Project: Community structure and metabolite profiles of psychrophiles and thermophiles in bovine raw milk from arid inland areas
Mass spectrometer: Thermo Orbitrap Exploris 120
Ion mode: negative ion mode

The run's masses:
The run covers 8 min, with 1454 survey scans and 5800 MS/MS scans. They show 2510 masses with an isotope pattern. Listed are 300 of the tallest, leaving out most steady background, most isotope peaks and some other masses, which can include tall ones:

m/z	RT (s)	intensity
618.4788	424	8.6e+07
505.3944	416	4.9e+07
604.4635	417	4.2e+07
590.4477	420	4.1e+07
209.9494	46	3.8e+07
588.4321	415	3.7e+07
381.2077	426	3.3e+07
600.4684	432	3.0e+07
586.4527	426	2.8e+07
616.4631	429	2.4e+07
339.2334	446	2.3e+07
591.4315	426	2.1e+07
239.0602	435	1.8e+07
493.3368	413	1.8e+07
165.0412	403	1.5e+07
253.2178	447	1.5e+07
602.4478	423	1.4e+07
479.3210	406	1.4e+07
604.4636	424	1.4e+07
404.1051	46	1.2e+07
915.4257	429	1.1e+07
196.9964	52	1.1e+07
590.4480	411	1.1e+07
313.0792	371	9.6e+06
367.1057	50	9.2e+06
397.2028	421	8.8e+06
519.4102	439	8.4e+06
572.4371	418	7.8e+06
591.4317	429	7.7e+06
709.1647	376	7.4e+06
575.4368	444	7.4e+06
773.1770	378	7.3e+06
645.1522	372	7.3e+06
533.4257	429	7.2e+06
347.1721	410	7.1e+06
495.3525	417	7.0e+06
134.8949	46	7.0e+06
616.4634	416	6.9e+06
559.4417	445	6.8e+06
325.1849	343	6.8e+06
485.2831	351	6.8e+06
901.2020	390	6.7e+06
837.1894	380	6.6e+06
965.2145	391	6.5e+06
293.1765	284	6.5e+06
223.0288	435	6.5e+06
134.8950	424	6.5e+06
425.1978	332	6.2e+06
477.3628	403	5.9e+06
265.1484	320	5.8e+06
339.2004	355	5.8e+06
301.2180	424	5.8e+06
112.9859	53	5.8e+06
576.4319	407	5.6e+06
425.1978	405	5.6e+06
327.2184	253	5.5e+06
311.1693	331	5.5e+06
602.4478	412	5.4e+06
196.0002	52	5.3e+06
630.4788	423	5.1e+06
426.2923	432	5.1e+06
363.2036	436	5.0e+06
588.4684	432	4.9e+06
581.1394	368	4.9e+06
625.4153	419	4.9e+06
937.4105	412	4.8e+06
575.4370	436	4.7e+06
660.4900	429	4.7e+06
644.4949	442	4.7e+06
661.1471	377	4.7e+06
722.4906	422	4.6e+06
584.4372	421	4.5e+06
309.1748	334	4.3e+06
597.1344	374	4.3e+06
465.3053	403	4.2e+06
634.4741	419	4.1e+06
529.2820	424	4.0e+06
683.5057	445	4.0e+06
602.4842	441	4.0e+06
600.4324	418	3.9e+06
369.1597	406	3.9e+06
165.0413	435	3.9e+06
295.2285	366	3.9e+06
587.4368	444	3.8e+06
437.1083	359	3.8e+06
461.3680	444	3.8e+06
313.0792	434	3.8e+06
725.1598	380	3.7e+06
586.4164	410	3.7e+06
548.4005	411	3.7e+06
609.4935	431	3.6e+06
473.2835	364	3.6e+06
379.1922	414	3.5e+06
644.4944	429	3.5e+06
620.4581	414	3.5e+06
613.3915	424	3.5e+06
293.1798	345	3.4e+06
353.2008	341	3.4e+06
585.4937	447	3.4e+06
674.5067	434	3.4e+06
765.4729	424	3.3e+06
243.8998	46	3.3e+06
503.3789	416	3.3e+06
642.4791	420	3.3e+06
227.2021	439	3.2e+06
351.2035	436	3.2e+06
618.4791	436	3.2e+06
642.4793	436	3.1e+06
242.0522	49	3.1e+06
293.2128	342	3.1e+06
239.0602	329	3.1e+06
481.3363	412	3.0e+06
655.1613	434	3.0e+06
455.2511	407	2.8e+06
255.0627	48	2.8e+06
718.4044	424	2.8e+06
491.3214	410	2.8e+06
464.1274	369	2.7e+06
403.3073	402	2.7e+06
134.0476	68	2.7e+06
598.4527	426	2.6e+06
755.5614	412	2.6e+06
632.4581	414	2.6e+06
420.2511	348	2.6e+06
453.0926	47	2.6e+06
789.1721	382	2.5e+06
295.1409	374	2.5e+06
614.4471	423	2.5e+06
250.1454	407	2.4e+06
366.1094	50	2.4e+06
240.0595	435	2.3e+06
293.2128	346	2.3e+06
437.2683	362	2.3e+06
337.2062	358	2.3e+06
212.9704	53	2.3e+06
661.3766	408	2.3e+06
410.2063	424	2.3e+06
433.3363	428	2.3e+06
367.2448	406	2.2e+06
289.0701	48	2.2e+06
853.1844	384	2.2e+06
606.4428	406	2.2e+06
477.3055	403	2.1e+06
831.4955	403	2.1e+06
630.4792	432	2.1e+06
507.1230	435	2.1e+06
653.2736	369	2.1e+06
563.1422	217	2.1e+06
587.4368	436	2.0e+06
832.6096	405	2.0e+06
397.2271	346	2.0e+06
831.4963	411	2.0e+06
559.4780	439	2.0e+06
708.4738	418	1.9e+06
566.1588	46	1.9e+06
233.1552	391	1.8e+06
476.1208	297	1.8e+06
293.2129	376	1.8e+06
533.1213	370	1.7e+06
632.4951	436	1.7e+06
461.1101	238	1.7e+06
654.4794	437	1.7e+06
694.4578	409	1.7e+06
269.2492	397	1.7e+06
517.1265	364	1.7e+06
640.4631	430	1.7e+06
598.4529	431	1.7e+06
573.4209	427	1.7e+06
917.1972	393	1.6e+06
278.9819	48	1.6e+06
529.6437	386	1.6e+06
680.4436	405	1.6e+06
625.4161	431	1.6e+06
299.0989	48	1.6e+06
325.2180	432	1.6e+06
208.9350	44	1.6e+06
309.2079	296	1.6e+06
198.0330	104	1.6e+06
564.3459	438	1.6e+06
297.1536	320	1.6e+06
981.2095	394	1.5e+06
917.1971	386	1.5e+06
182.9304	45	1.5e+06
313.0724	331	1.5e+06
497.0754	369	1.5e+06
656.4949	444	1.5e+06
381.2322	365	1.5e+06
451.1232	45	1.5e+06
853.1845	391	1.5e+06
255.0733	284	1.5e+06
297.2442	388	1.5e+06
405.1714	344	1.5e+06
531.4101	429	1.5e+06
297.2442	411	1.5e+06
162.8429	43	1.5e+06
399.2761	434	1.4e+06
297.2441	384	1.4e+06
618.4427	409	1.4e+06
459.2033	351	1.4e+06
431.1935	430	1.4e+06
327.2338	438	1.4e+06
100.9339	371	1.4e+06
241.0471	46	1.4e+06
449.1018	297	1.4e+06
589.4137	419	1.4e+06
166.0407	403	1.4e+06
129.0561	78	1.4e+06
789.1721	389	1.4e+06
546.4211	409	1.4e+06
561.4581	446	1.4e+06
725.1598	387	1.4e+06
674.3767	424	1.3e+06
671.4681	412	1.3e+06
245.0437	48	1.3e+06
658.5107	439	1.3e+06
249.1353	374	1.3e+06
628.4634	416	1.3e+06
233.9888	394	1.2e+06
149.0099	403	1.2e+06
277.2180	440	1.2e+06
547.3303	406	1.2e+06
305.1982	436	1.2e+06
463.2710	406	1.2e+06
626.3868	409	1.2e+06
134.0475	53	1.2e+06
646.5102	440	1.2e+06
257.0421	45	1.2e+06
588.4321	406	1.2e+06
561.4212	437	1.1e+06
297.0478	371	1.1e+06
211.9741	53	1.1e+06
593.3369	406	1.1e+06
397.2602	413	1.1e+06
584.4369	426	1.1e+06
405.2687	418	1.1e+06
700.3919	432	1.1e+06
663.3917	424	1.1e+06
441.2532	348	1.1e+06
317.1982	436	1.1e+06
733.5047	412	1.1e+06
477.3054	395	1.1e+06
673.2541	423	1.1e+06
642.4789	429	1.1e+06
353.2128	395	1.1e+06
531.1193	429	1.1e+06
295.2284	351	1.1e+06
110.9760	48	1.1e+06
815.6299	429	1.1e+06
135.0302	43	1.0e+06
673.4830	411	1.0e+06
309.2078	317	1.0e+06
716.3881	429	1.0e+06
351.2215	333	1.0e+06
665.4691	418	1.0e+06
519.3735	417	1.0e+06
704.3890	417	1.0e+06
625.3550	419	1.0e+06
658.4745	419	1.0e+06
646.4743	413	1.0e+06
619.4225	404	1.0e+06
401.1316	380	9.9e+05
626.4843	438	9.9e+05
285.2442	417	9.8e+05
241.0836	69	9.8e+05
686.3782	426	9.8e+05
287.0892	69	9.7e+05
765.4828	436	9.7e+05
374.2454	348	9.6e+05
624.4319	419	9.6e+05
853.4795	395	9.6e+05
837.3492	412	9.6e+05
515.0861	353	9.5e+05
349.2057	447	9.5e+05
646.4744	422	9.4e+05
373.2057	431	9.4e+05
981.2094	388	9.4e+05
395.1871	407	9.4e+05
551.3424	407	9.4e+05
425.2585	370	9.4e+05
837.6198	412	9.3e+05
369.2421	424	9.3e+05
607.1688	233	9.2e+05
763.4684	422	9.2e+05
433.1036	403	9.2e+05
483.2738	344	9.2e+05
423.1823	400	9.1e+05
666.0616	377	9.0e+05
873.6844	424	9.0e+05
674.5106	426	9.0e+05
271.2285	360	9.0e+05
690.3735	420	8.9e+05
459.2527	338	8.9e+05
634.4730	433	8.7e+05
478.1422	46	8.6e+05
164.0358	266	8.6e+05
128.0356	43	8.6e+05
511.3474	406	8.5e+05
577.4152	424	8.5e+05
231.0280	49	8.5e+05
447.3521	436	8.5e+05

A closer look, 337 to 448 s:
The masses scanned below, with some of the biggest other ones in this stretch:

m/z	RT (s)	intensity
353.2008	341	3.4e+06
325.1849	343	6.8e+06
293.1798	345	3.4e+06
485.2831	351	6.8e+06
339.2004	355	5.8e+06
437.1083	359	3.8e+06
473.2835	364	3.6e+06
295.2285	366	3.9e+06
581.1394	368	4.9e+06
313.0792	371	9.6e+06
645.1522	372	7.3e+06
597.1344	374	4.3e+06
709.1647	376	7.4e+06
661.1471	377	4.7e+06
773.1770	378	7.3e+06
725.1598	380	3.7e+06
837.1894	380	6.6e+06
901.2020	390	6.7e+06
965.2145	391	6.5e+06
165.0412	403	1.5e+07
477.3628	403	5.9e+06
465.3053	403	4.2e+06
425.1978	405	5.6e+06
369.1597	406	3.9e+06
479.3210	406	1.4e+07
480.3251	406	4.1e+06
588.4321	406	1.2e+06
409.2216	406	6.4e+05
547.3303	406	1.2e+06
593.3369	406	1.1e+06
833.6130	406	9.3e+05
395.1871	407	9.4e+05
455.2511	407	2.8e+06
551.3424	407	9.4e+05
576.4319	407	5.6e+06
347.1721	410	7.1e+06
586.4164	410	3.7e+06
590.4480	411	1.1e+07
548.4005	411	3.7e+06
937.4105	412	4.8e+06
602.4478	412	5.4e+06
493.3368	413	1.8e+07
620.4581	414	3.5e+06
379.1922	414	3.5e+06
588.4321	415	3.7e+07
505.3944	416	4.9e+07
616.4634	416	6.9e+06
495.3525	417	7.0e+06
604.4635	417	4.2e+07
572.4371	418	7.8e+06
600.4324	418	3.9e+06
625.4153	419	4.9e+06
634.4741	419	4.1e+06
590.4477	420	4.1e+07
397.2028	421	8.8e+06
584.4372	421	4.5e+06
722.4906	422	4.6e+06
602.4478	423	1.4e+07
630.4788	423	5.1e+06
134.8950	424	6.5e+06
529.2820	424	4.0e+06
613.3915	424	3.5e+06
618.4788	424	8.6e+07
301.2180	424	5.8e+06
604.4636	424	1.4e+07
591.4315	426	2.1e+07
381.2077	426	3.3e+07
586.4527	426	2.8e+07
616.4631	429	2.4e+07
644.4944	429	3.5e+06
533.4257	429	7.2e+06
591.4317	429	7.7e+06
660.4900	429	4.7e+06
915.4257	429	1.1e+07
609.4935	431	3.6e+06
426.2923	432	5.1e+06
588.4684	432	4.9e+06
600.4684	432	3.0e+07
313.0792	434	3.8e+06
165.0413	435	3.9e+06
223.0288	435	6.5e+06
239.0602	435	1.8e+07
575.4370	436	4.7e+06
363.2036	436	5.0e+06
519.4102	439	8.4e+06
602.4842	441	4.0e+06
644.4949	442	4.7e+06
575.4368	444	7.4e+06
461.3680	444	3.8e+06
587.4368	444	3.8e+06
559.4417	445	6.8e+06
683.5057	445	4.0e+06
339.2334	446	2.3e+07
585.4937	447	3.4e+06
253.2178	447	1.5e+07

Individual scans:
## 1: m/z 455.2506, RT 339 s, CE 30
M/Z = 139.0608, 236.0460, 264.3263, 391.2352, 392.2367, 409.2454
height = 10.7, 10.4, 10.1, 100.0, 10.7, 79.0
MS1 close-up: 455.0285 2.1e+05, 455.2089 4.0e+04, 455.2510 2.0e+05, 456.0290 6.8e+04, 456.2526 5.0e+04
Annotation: Formula candidates: C20H39O11- 0.77. Assuming C20H39O11-: fragments: 409.2454 C19H37O9-, 391.2352 C19H35O8-, 139.0608 C4H11O5-. Losses from the precursor: CH2O2 to 409.2454, CH2O2 + H2O to 391.2352. The spectrum may be mixed.

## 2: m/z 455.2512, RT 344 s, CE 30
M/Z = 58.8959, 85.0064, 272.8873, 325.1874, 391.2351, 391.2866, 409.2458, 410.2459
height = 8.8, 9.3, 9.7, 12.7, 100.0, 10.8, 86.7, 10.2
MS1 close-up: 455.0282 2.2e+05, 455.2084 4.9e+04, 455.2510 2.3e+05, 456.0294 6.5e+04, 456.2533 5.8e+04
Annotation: Formula candidates: C20H39O11- 0.87. Assuming C20H39O11-: assigned ions: 409.2458 C19H37O9-, 391.2351 C19H35O8-, 325.1874 C14H29O8-. Losses from the precursor: CH2O2 to 409.2458, CH2O2 + H2O to 391.2351. The spectrum may be mixed.

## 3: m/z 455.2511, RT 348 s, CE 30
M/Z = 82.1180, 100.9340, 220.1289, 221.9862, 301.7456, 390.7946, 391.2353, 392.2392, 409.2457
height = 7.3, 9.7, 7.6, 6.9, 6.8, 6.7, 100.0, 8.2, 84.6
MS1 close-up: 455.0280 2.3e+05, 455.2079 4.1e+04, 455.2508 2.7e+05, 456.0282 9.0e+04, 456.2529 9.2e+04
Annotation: Losses from the precursor: CH2O2 to 409.2457, CH2O2 + H2O to 391.2353. The spectrum may be mixed.

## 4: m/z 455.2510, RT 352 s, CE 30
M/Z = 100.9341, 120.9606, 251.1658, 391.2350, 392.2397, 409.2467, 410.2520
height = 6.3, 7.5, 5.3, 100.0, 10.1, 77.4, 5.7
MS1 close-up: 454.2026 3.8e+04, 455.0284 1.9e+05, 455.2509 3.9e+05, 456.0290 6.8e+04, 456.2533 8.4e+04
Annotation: Precursor ion composition C20H39O11-; no structure assigned.
Fragment ions:
  409.2467: C19H37O9- (CH2O2 lost)
  391.2350: C19H35O8- (CH2O2 + H2O lost)

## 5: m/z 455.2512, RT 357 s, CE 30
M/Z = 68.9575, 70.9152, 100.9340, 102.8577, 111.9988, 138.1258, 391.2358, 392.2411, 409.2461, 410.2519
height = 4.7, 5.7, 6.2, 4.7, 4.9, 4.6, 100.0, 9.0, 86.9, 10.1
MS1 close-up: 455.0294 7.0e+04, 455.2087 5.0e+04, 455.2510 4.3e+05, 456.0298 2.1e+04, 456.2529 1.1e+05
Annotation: Formula candidates: C20H39O11- 0.80. Assuming C20H39O11-: peaks explained: 409.2461 C19H37O9-, 391.2358 C19H35O8-. Losses from the precursor: CH2O2 to 409.2461, CH2O2 + H2O to 391.2358.

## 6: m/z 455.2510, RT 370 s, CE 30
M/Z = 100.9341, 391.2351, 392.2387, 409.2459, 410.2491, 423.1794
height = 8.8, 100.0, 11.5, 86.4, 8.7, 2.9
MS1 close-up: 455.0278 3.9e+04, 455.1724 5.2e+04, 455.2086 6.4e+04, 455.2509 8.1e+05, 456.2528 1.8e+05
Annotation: Losses from the precursor: CH2O2 to 409.2459, CH2O2 + H2O to 391.2351.

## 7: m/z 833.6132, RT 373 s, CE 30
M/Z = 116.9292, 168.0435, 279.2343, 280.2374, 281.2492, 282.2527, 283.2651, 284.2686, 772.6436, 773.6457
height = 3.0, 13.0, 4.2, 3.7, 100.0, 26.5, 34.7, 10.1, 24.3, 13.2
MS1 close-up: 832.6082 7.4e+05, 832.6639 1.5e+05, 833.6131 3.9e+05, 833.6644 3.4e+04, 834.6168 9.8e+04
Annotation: [M+HCOO]- of PC 36:1, C44H86NO8P. The selected precursor is its M+1 isotope peak. Estimated probability 0.91.

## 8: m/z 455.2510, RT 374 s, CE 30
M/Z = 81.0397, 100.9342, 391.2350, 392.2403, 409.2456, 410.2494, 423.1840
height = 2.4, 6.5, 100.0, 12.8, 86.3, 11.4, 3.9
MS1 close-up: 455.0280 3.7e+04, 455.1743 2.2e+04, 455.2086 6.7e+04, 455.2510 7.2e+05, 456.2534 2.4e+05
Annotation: Losses from the precursor: CH2O2 to 409.2456, CH2O2 + H2O to 391.2350.

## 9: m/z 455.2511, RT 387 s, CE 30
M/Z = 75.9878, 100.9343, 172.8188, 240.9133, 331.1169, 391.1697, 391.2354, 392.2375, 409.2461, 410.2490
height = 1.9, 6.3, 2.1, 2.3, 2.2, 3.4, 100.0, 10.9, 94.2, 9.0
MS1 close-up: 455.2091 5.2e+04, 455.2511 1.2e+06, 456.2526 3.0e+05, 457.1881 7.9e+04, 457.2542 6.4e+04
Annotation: Formula candidates: C20H39O11- 0.89; C23H40N2O3PS- 0.11. Assuming C20H39O11-: assigned product ions: 409.2461 C19H37O9-, 391.2354 C19H35O8-. Losses from the precursor: CH2O2 to 409.2461, CH2O2 + H2O to 391.2354.

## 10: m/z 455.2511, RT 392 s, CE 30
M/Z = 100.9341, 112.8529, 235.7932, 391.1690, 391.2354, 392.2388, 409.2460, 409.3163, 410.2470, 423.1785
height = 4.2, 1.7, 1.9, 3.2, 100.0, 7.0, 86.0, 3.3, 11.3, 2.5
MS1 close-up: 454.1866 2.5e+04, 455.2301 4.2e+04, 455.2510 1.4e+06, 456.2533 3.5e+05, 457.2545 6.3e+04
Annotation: Formula candidates: C20H39O11- 0.92. Assuming C20H39O11-: fragment formulas: 409.2460 C19H37O9-, 391.2354 C19H35O8-. Losses from the precursor: CH2O2 to 409.2460, CH2O2 + H2O to 391.2354.

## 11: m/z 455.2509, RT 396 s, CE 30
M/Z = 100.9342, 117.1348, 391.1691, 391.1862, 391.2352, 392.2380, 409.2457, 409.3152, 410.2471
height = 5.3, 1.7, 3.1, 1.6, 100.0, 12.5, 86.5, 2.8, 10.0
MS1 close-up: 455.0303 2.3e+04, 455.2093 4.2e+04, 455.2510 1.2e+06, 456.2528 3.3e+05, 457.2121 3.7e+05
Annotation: Formula candidates: C20H39O11- 0.86. Assuming C20H39O11-: assigned product ions: 409.2457 C19H37O9-, 391.2352 C19H35O8-. Losses from the precursor: CH2O2 to 409.2457, CH2O2 + H2O to 391.2352.

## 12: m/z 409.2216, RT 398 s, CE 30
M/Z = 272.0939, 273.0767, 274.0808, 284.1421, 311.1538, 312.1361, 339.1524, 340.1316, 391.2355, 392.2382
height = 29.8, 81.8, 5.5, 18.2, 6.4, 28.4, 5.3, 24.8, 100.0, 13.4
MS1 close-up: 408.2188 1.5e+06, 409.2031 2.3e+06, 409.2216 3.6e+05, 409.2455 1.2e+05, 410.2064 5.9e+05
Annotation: Ion formula C20H32F3O5-; adduct and structure open. This ion alone may not settle the call. The spectrum may be mixed.

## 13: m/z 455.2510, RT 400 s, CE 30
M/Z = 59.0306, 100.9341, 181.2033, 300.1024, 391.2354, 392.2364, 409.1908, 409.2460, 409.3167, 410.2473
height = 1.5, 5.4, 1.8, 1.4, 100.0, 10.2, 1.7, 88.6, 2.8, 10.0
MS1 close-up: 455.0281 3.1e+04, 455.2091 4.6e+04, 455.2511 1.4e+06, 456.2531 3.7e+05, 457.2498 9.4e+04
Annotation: Formula candidates: C20H39O11- 0.88. Assuming C20H39O11-: fragment formulas: 409.2460 C19H37O9-, 391.2354 C19H35O8-. Losses from the precursor: CH2O2 to 409.2460, CH2O2 + H2O to 391.2354.

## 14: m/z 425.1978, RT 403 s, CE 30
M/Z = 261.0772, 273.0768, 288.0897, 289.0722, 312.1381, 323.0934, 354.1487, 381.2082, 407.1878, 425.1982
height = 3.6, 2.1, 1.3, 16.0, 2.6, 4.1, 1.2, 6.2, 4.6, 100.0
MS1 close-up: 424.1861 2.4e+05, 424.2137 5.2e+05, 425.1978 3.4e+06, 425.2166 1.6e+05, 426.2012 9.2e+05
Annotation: Ion formula C25H29O6-; adduct and structure open. Estimated probability 1.00.
Fragment ions:
  425.1982: precursor
  407.1878: C25H27O5- (H2O lost)
  381.2082: C24H29O4- (CO2 lost)
  323.0934: C19H15O5-
  312.1381: C19H20O4-•
  289.0722: C15H13O6-
  273.0768: C15H13O5-
  261.0772: C14H13O5-

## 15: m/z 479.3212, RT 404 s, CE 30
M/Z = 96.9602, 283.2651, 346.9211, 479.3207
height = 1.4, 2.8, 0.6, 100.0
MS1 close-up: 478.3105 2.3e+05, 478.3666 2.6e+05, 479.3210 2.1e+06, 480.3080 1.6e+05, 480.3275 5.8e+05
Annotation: [M-H]- of C28H48O4S; a weak lead is CC(C)C(C)CCC(C)C1CCC2C3CC=C4CC(OS(=O)(=O)O)CCC4(C)C3CCC12C or something close to it. Estimated probability 0.54. Class: Steroids and steroid derivatives.
Fragment ions:
  479.3207: precursor
  283.2651: C18H35O2-
  96.9602: HO4S-
Candidates for C28H48O4S [M-H]-, with the chance of each:
  CC(C)C(C)CCC(C)C1CCC2C3CC=C4CC(OS(=O)(=O)O)CCC4(C)C3CCC12C 0.14
  CC1CCC2(C)C(=CCC3C2CCC2(C)C(C(C)CCC(OS(=O)(=O)O)C(C)C)CCC32)C1 0.04
  C=C(CCC(C)C1CCC2C3CCC4CC(OS(=O)(=O)O)CCC4(C)C3CCC12C)C(C)C 0.04
  something else 0.78

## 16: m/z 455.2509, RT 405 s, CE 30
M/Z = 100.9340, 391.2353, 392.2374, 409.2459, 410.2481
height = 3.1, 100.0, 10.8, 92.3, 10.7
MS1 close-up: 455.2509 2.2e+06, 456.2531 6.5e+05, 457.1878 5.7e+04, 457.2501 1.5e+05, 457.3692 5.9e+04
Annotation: Formula candidates: C20H39O11- 0.90. Assuming C20H39O11-: assigned product ions: 409.2459 C19H37O9-, 391.2353 C19H35O8-. Losses from the precursor: CH2O2 to 409.2459, CH2O2 + H2O to 391.2353.

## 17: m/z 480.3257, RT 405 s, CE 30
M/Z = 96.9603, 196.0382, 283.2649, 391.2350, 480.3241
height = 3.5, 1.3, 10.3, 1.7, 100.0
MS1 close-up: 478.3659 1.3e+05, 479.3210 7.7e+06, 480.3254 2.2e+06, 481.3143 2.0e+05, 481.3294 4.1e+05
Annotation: Ion C28H47O4S-, likely [M-H]- of C28H48O4S; structure open. Estimated probability 0.77. Class: Steroids and steroid derivatives. The selected precursor is its M+1 isotope peak.

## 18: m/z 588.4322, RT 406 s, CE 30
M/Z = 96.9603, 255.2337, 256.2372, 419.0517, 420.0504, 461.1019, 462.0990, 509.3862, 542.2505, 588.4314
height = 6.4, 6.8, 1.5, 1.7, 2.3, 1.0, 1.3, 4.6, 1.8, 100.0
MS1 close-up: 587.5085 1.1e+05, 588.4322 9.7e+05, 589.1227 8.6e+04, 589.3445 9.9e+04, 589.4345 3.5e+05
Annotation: Best ion formula, uncertain: C32H62NO6S-. This scan alone may not settle the call. Estimated probability 0.71.
Fragment ions:
  588.4314: precursor
  509.3862: C30H53O6-
  255.2337: C16H31O2-
  96.9603: HO4S-

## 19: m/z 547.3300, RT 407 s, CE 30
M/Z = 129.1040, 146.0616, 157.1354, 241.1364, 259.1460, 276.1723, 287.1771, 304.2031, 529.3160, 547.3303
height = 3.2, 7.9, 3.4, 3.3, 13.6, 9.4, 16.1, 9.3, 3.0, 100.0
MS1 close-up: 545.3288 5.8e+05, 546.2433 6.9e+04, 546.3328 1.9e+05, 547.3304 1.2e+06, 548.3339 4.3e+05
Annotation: Ion formula C32H43N4O4-; adduct and structure open. Estimated probability 0.96. Class: Carboxylic acids and derivatives.
Fragment ions:
  547.3303: precursor
  304.2031: C17H26N3O2-
  287.1771: C17H23N2O2-
  276.1723: C15H22N3O2-
  259.1460: C15H19N2O2-
  157.1354: C8H17N2O-
  146.0616: C9H8NO-
  129.1040: C6H13N2O-

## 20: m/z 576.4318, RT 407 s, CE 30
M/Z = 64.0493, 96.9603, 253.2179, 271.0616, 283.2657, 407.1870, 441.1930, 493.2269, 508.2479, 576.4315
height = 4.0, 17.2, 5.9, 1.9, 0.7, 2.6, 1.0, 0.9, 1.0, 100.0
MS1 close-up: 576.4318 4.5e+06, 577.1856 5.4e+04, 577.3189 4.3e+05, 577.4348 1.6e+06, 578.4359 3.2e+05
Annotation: Formula candidates: C31H62NO6S- 0.20.

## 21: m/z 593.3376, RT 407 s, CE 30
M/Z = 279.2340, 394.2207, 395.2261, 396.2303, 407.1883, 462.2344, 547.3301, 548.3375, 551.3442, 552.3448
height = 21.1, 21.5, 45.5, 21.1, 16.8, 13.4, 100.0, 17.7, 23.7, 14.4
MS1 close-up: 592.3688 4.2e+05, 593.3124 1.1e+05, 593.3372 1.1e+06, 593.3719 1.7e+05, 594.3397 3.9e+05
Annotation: Ion formula C33H45N4O6-; adduct and structure open. Estimated probability 0.94. Class: Carboxylic acids and derivatives. This ion alone may not settle the call.
Fragment ions:
  548.3375: C32H44N4O4-•
  547.3301: C32H43N4O4- (CH2O2 lost)
  407.1883: C25H27O5-
  395.2261: C28H29NO-•
  279.2340: C18H31O2-

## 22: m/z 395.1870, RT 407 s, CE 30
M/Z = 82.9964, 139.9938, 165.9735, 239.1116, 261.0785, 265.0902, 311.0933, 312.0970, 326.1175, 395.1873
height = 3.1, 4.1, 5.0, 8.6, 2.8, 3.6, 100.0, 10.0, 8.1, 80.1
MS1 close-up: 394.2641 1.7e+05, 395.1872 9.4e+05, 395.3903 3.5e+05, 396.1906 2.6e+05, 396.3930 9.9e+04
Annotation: Best ion formula, uncertain: C24H27O5-. Estimated probability 0.71.
Fragment ions:
  395.1873: precursor
  311.0933: C18H15O5- (C6H12 lost)

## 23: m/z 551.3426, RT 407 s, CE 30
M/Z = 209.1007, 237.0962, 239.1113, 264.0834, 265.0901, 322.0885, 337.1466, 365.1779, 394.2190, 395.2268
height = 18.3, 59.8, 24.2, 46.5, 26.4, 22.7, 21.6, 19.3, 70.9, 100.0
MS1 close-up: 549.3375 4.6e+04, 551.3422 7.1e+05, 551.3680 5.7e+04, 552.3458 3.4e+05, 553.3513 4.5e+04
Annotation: Ion C31H51O6S-, likely [M-H]- of C31H52O6S; structure open. Estimated probability 0.79.
Fragment ions:
  395.2268: C22H35O4S-
  394.2190: C22H34O4S-•
  322.0885: C16H18O5S-•
  265.0901: C14H17O3S-
  264.0834: C14H16O3S-•
  239.1113: C13H19O2S-
  237.0962: C13H17O2S-
  209.1007: C12H17OS-

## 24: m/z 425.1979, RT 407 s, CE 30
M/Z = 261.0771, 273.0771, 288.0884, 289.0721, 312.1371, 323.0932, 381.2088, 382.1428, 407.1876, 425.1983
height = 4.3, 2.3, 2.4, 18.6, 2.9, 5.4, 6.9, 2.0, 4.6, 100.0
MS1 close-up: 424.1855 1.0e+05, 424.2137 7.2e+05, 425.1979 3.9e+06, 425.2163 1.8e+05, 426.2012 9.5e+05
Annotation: Ion formula C25H29O6-; adduct and structure open. Estimated probability 1.00.
Fragment ions:
  425.1983: precursor
  407.1876: C25H27O5- (H2O lost)
  382.1428: C22H22O6-•
  381.2088: C24H29O4- (CO2 lost)
  323.0932: C19H15O5-
  312.1371: C19H20O4-•
  289.0721: C15H13O6-
  273.0771: C15H13O5-
  261.0771: C14H13O5-

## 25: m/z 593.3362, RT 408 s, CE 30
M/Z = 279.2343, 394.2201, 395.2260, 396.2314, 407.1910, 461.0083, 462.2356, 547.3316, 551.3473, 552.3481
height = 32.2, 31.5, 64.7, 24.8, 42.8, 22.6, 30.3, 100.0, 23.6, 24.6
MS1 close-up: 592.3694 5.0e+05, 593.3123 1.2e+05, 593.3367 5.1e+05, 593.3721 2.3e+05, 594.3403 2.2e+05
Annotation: Ion formula C33H45N4O6-; adduct and structure open. Estimated probability 0.94. Class: Carboxylic acids and derivatives. This ion alone may not settle the call.
Fragment ions:
  547.3316: C32H43N4O4- (CH2O2 lost)
  395.2260: C28H29NO-•
  279.2343: C18H31O2-

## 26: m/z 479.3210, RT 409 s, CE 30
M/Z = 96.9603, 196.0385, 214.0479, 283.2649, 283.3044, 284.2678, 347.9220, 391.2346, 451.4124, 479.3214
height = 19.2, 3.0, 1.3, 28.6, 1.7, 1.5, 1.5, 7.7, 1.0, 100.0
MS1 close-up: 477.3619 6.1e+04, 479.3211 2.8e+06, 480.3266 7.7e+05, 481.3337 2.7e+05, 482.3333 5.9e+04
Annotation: Ion C28H47O4S-, likely [M-H]- of C28H48O4S; structure open. Estimated probability 0.78. Class: Steroids and steroid derivatives. This scan alone may not settle the call.
Fragment ions:
  479.3214: precursor
  283.2649: C18H35O2-
  96.9603: HO4S-

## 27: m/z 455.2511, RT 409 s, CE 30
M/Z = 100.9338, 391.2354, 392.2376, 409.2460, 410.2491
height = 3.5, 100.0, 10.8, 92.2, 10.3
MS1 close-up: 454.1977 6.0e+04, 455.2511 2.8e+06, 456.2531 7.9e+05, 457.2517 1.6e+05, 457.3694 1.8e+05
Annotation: Formula candidates: C20H39O11- 0.89. Assuming C20H39O11-: peaks explained: 409.2460 C19H37O9-, 391.2354 C19H35O8-. Losses from the precursor: CH2O2 to 409.2460, CH2O2 + H2O to 391.2354.

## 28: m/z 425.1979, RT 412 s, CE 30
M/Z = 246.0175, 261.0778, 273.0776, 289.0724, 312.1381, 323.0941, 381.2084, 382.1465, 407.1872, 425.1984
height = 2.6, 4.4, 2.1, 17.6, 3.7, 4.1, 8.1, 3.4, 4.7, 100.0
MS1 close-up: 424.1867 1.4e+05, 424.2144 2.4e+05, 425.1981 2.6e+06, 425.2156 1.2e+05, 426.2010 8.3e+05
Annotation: Ion formula C25H29O6-; adduct and structure open. Estimated probability 1.00.
Fragment ions:
  425.1984: precursor
  407.1872: C25H27O5- (H2O lost)
  381.2084: C24H29O4- (CO2 lost)
  323.0941: C19H15O5-
  312.1381: C19H20O4-•
  289.0724: C15H13O6-
  273.0776: C15H13O5-
  261.0778: C14H13O5-

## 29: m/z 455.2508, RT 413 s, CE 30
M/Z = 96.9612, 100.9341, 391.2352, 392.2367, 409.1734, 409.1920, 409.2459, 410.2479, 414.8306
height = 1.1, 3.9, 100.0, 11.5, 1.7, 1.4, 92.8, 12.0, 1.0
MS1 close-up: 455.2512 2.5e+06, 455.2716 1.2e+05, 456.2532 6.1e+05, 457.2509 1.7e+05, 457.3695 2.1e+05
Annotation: Formula candidates: C20H39O11- 0.92. Assuming C20H39O11-: fragments: 409.2459 C19H37O9-, 391.2352 C19H35O8-. Losses from the precursor: CH2O2 to 409.2459, CH2O2 + H2O to 391.2352.

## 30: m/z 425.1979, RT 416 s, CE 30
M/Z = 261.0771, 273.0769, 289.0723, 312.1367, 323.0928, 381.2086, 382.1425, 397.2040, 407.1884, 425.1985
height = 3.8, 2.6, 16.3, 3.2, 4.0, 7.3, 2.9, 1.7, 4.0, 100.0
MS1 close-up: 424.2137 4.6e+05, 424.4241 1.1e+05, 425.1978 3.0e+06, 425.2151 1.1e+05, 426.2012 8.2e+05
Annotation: Ion formula C25H29O6-; adduct and structure open. Estimated probability 1.00.
Fragment ions:
  425.1985: precursor
  407.1884: C25H27O5- (H2O lost)
  397.2040: C24H29O5- (CO lost)
  382.1425: C22H22O6-•
  381.2086: C24H29O4- (CO2 lost)
  323.0928: C19H15O5-
  312.1367: C19H20O4-•
  289.0723: C15H13O6-
  273.0769: C15H13O5-
  261.0771: C14H13O5-

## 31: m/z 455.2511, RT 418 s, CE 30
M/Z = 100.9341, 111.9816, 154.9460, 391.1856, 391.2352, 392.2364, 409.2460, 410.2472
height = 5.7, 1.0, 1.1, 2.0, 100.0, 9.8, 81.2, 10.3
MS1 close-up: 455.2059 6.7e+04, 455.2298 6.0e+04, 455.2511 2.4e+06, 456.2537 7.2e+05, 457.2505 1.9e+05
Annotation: Formula only (level 4): ion C20H39O11-; adduct uncertain.
Fragment ions:
  409.2460: C19H37O9- (CH2O2 lost)
  391.2352: C19H35O8- (CH2O2 + H2O lost)

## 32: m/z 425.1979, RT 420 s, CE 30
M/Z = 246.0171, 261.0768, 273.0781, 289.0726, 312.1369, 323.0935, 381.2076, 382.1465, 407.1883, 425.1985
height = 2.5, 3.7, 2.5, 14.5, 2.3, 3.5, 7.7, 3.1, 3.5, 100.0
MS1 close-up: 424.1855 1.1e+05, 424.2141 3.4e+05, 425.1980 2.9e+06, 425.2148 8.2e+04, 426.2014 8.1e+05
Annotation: Ion formula C25H29O6-; adduct and structure open. Estimated probability 1.00.
Fragment ions:
  425.1985: precursor
  407.1883: C25H27O5- (H2O lost)
  381.2076: C24H29O4- (CO2 lost)
  323.0935: C19H15O5-
  312.1369: C19H20O4-•
  289.0726: C15H13O6-
  273.0781: C15H13O5-
  261.0768: C14H13O5-

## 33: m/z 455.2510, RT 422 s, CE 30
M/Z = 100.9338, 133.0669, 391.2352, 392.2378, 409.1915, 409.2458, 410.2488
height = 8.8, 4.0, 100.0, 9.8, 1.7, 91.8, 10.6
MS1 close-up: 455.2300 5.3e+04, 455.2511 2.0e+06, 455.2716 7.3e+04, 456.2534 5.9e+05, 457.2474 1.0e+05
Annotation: Losses from the precursor: CH2O2 to 409.2458, CH2O2 + H2O to 391.2352.

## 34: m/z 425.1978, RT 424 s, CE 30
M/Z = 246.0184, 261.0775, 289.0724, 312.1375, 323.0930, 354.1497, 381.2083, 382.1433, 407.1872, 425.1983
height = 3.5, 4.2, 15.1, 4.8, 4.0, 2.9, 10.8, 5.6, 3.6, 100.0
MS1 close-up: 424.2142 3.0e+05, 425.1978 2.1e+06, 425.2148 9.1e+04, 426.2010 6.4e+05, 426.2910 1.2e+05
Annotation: Ion formula C25H29O6-; adduct and structure open. Estimated probability 1.00.
Fragment ions:
  425.1983: precursor
  407.1872: C25H27O5- (H2O lost)
  382.1433: C22H22O6-•
  381.2083: C24H29O4- (CO2 lost)
  323.0930: C19H15O5-
  312.1375: C19H20O4-•
  289.0724: C15H13O6-
  261.0775: C14H13O5-

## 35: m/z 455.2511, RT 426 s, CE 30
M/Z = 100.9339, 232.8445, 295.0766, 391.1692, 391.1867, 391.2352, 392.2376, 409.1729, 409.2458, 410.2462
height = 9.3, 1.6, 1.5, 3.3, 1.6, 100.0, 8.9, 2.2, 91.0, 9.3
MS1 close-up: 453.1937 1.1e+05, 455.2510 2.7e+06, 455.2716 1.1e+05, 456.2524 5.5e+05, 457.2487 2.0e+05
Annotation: Formula candidates: C20H39O11- 0.88. Assuming C20H39O11-: fragments: 409.2458 C19H37O9-, 391.2352 C19H35O8-. Losses from the precursor: CH2O2 to 409.2458, CH2O2 + H2O to 391.2352.

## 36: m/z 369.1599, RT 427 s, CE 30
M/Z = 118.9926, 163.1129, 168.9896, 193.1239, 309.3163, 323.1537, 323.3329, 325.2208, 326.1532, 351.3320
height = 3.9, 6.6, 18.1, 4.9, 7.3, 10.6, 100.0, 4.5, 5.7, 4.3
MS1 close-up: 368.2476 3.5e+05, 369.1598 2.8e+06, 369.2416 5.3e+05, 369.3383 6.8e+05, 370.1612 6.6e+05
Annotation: Losses from the precursor: CH2O2 to 323.1537.

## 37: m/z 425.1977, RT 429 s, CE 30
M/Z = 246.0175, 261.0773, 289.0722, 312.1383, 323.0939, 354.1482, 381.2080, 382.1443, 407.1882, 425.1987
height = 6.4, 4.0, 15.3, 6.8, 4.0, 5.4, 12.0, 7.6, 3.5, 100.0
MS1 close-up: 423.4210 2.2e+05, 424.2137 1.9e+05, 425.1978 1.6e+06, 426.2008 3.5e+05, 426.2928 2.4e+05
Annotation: Ion formula C25H29O6-; adduct and structure open. Estimated probability 1.00.
Fragment ions:
  425.1987: precursor
  407.1882: C25H27O5- (H2O lost)
  382.1443: C22H22O6-•
  381.2080: C24H29O4- (CO2 lost)
  354.1482: C21H22O5-•
  323.0939: C19H15O5-
  312.1383: C19H20O4-•
  289.0722: C15H13O6-
  261.0773: C14H13O5-

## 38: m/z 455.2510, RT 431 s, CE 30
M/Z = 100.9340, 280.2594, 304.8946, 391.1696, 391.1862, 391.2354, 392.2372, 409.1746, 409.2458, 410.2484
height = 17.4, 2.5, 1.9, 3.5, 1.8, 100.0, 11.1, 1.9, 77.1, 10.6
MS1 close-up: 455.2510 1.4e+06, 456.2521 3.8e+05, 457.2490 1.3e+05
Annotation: Formula candidates: C20H39O11- 0.92. Assuming C20H39O11-: fragment formulas: 409.2458 C19H37O9-, 391.2354 C19H35O8-. Losses from the precursor: CH2O2 to 409.2458, CH2O2 + H2O to 391.2354.

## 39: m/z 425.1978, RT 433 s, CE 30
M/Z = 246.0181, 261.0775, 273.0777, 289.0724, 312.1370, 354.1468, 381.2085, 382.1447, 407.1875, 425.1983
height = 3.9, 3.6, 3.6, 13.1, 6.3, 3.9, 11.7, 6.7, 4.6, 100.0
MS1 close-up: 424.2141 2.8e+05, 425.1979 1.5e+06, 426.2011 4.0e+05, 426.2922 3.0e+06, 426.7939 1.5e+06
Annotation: Ion formula C25H29O6-; adduct and structure open. Estimated probability 1.00.
Fragment ions:
  425.1983: precursor
  407.1875: C25H27O5- (H2O lost)
  381.2085: C24H29O4- (CO2 lost)
  312.1370: C19H20O4-•
  289.0724: C15H13O6-
  273.0777: C15H13O5-
  261.0775: C14H13O5-

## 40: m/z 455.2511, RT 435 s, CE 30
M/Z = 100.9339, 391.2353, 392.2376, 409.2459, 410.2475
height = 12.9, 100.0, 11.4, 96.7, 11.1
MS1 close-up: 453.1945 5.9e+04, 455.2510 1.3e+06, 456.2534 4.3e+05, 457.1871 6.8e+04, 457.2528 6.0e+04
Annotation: Formula candidates: C20H39O11- 0.85. Assuming C20H39O11-: peaks explained: 409.2459 C19H37O9-, 391.2353 C19H35O8-. Losses from the precursor: CH2O2 to 409.2459, CH2O2 + H2O to 391.2353.

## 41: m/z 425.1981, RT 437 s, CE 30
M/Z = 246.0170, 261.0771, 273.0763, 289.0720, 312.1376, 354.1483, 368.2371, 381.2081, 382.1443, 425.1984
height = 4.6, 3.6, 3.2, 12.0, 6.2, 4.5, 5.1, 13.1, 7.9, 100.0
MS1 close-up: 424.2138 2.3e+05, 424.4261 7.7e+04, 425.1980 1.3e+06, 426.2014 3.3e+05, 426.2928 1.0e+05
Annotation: Ion formula C25H29O6-; adduct and structure open. Estimated probability 1.00.
Fragment ions:
  425.1984: precursor
  382.1443: C22H22O6-•
  381.2081: C24H29O4- (CO2 lost)
  354.1483: C21H22O5-•
  312.1376: C19H20O4-•
  289.0720: C15H13O6-
  261.0771: C14H13O5-

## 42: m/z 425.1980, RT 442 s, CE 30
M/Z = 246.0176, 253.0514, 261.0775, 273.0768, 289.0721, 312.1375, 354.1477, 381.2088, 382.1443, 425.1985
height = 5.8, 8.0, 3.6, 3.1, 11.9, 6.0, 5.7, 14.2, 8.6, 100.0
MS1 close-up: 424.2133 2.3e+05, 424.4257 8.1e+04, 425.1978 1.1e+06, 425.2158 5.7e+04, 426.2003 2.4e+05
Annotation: Ion formula C25H29O6-; adduct and structure open. Estimated probability 1.00.
Fragment ions:
  425.1985: precursor
  382.1443: C22H22O6-•
  381.2088: C24H29O4- (CO2 lost)
  354.1477: C21H22O5-•
  312.1375: C19H20O4-•
  289.0721: C15H13O6-
  273.0768: C15H13O5-
  261.0775: C14H13O5-
  253.0514: C15H9O4-

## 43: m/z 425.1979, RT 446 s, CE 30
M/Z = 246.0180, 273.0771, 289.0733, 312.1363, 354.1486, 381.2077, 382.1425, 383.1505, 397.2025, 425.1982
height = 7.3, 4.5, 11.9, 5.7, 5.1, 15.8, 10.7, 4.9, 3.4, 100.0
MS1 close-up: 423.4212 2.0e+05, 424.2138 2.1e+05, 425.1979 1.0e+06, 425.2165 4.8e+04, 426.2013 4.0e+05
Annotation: Ion formula C25H29O6-; adduct and structure open. Estimated probability 1.00.
Fragment ions:
  425.1982: precursor
  397.2025: C24H29O5- (CO lost)
  383.1505: C22H23O6- (C3H6 lost)
  382.1425: C22H22O6-•
  381.2077: C24H29O4- (CO2 lost)
  354.1486: C21H22O5-•
  289.0733: C15H13O6-
  273.0771: C15H13O5-

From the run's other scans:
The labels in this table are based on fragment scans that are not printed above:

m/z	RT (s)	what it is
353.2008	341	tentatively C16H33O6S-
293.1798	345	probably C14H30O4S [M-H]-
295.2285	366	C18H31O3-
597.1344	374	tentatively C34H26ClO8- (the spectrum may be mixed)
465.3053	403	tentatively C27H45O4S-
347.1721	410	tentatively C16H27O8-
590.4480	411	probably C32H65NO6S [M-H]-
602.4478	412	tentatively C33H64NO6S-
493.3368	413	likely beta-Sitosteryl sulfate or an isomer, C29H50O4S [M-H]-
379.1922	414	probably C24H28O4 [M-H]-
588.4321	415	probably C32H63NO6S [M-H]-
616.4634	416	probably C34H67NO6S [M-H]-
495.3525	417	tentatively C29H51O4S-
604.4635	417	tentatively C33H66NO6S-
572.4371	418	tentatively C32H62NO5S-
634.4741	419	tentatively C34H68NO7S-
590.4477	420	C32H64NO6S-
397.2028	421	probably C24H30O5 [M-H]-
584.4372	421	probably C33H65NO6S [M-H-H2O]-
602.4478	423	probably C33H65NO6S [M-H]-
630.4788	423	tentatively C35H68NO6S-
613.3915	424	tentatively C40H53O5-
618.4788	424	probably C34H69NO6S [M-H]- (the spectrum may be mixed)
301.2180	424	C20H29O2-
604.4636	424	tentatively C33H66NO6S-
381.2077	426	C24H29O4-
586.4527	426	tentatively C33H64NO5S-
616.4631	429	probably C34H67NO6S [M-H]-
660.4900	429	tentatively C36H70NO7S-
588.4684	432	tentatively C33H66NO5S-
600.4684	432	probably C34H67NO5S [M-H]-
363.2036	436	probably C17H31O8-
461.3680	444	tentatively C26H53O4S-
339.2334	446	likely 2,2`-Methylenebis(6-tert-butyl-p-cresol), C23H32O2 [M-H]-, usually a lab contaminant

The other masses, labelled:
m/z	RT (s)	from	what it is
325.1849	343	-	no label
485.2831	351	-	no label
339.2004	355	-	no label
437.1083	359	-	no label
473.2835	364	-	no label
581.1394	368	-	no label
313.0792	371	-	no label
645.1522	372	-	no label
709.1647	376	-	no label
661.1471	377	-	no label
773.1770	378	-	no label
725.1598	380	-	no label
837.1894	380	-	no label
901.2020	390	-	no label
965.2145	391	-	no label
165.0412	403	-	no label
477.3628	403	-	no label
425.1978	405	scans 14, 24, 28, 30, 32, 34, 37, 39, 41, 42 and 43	C25H29O6-
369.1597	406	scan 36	no label
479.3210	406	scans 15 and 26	tentatively CC(C)C(C)CCC(C)C1CCC2C3CC=C4CC(OS(=O)(=O)O)CCC4(C)C3CCC12C or an isomer, C28H48O4S [M-H]-
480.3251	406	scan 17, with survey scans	probably an isotope peak of 479.3210
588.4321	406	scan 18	tentatively C32H62NO6S-
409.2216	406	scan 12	probably C20H32F3O5- (the spectrum may be mixed)
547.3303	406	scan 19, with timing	C32H43N4O4-, probably an in-source fragment of the molecule that gives 593.3369 (C33H45N4O6-)
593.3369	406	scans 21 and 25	probably C33H45N4O6-
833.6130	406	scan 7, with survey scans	probably an isotope peak of 832.6096
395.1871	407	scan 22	tentatively C24H27O5-
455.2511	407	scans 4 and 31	C20H39O11-
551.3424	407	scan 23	probably C31H52O6S [M-H]-
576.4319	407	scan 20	no label
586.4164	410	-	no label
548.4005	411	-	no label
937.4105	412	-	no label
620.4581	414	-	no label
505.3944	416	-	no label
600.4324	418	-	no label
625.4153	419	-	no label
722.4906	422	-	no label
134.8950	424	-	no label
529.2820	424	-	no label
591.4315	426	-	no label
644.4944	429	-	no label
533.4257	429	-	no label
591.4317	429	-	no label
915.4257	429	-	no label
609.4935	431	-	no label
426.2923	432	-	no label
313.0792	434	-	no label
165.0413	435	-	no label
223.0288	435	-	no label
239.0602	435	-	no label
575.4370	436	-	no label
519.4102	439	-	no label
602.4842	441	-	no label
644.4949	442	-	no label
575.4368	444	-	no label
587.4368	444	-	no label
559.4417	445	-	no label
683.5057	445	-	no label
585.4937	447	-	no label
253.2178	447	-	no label